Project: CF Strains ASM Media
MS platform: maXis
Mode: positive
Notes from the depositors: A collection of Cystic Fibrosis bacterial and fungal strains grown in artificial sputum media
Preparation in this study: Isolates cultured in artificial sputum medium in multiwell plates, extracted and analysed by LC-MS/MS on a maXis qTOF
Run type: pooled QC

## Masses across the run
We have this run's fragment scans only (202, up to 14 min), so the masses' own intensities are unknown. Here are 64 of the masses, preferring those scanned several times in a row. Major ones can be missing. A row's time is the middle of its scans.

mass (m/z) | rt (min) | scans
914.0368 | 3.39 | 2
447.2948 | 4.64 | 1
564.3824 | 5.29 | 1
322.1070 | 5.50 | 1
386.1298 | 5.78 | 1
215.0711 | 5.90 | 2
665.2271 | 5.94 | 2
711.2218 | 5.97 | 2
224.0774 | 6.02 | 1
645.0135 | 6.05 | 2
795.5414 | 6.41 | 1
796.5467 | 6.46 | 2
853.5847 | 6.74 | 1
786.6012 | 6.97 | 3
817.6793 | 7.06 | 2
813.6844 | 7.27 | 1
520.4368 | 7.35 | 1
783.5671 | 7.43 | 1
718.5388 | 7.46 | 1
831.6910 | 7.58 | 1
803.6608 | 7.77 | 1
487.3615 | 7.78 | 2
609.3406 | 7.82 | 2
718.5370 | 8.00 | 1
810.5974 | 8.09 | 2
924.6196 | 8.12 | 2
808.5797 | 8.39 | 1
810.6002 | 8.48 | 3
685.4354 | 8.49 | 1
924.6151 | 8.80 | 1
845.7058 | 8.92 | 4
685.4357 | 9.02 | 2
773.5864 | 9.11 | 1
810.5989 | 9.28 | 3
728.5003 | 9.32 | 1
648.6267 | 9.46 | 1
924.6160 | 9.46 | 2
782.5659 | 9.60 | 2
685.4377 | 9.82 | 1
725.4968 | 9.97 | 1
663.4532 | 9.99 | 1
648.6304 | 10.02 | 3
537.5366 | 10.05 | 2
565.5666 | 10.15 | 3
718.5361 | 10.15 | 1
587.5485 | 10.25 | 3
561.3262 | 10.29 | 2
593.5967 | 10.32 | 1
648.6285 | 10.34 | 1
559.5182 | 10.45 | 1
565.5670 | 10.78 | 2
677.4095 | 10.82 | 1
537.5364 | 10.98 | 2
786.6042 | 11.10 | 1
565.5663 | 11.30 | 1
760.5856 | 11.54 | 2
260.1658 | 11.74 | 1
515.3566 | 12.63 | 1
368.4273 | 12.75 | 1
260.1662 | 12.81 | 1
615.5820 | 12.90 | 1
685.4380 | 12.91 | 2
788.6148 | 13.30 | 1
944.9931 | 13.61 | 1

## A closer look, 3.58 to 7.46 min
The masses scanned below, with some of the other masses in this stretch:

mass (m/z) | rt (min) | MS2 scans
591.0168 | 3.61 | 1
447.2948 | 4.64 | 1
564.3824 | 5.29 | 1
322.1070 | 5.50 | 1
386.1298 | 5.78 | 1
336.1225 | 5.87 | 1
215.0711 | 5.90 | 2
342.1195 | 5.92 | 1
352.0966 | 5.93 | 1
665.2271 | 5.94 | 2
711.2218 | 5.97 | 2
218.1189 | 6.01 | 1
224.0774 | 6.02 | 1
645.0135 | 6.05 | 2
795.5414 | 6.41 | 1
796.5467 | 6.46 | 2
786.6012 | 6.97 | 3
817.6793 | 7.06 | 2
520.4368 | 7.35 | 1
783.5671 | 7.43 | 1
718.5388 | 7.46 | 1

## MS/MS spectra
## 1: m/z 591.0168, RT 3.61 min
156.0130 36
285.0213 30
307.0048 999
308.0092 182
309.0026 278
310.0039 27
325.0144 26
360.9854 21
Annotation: The ion is C20H18Cl2N8NaO4S2+.

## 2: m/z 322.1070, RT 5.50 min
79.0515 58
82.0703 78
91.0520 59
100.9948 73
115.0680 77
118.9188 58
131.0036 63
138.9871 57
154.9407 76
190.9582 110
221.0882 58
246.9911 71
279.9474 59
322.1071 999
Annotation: The ion is C17H17NNaO4+. This ion alone may not settle the call.

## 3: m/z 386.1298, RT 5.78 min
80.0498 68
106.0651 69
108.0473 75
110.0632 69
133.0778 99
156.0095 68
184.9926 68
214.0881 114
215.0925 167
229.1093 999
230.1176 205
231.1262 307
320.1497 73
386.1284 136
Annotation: Likely formula C18H19N5O3S ([M+H]+, ion C18H20N5O3S+).
Annotated peaks: m/z 80.0498 C5H6N+; m/z 106.0651 C7H8N+; m/z 108.0473 C3H10NOS+; m/z 215.0925 C11H11N4O+; m/z 229.1093 C12H13N4O+; m/z 230.1176 C14H16NO2+; m/z 320.1497 C18H18N5O+; m/z 386.1284 precursor
Ranked candidates for C18H19N5O3S [M+H]+: COc1ccc(C)c(Nc2nccnc2NS(=O)(=O)c2cccc(N)c2)c1 0.20; not listed 0.80

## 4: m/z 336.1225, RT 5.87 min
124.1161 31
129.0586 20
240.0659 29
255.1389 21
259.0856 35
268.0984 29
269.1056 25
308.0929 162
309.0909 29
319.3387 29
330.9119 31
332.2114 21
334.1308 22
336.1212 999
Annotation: The ion is C18H19NNaO4+. This ion alone may not settle the call.

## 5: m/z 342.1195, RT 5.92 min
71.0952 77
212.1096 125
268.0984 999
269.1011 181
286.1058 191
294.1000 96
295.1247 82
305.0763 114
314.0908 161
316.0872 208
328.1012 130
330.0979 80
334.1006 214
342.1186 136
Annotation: Tentative formulas, best first: C16H24NO3S2+ 0.20.

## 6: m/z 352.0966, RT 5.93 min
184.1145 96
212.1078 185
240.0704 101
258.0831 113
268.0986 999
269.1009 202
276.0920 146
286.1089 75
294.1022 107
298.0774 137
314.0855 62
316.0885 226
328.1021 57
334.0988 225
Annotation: [M+K]+ of C18H19NO4, probably Coumarin 314, CCOC(=O)c1cc2cc3c4c(c2oc1=O)CCCN4CCC3. Class: Coumarins and derivatives.
Annotated peaks: m/z 212.1078 C14H14NO+; m/z 268.0986 C16H14NO3+ (piece *C(=O)c1cc2cc3c4c(c2oc1=O)CCCN4CCC3); m/z 286.1089 C16H16NO4+ (piece *OC(=O)c1cc2cc3c4c(c2oc1=O)CCCN4CCC3)
Ranked candidates for C18H19NO4 [M+K]+: Coumarin 314, CCOC(=O)c1cc2cc3c4c(c2oc1=O)CCCN4CCC3 0.84; not listed 0.16

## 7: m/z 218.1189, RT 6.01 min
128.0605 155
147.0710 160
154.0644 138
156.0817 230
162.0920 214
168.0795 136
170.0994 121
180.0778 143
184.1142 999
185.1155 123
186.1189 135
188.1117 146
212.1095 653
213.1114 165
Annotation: Best ion formula, uncertain: C13H16NO2+. Some main peaks are unassigned, so the spectrum may be mixed.

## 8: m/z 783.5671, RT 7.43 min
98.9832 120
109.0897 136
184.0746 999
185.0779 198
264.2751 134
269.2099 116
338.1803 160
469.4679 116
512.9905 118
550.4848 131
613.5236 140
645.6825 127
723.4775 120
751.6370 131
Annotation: Best ion formula, uncertain: C43H80N2O8P+.
Annotated peaks: m/z 98.9832 H4O4P+; m/z 269.2099 C16H29O3+; m/z 550.4848 C34H64NO4+

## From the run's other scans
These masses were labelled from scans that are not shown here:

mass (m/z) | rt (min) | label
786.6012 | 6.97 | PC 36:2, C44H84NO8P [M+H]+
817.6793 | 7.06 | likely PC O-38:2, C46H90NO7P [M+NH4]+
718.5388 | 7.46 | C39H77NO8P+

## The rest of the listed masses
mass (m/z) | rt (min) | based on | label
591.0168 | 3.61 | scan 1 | probably C20H18Cl2N8NaO4S2+
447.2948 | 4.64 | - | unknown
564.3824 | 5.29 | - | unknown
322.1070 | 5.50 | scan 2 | probably C17H17NNaO4+
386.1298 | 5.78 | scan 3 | probably C18H19N5O3S [M+H]+
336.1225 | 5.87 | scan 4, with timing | probably [M+Na]+ of the molecule that gives 352.0966 (likely Coumarin 314), usually a lab contaminant
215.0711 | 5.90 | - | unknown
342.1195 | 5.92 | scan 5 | unknown
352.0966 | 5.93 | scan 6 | likely Coumarin 314, C18H19NO4 [M+K]+, usually a lab contaminant
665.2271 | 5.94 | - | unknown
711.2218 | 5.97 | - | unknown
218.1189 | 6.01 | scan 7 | tentatively C13H16NO2+ (the spectrum may be mixed)
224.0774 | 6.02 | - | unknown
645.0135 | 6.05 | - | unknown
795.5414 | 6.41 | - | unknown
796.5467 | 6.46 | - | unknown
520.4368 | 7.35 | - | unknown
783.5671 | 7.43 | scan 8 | tentatively C43H80N2O8P+

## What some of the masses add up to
- At 5.93 min, 2 masses probably come from one molecule, likely Coumarin 314 (C18H19NO4), usually a lab contaminant: 352.0966 [M+K]+ and 336.1225 [M+Na]+.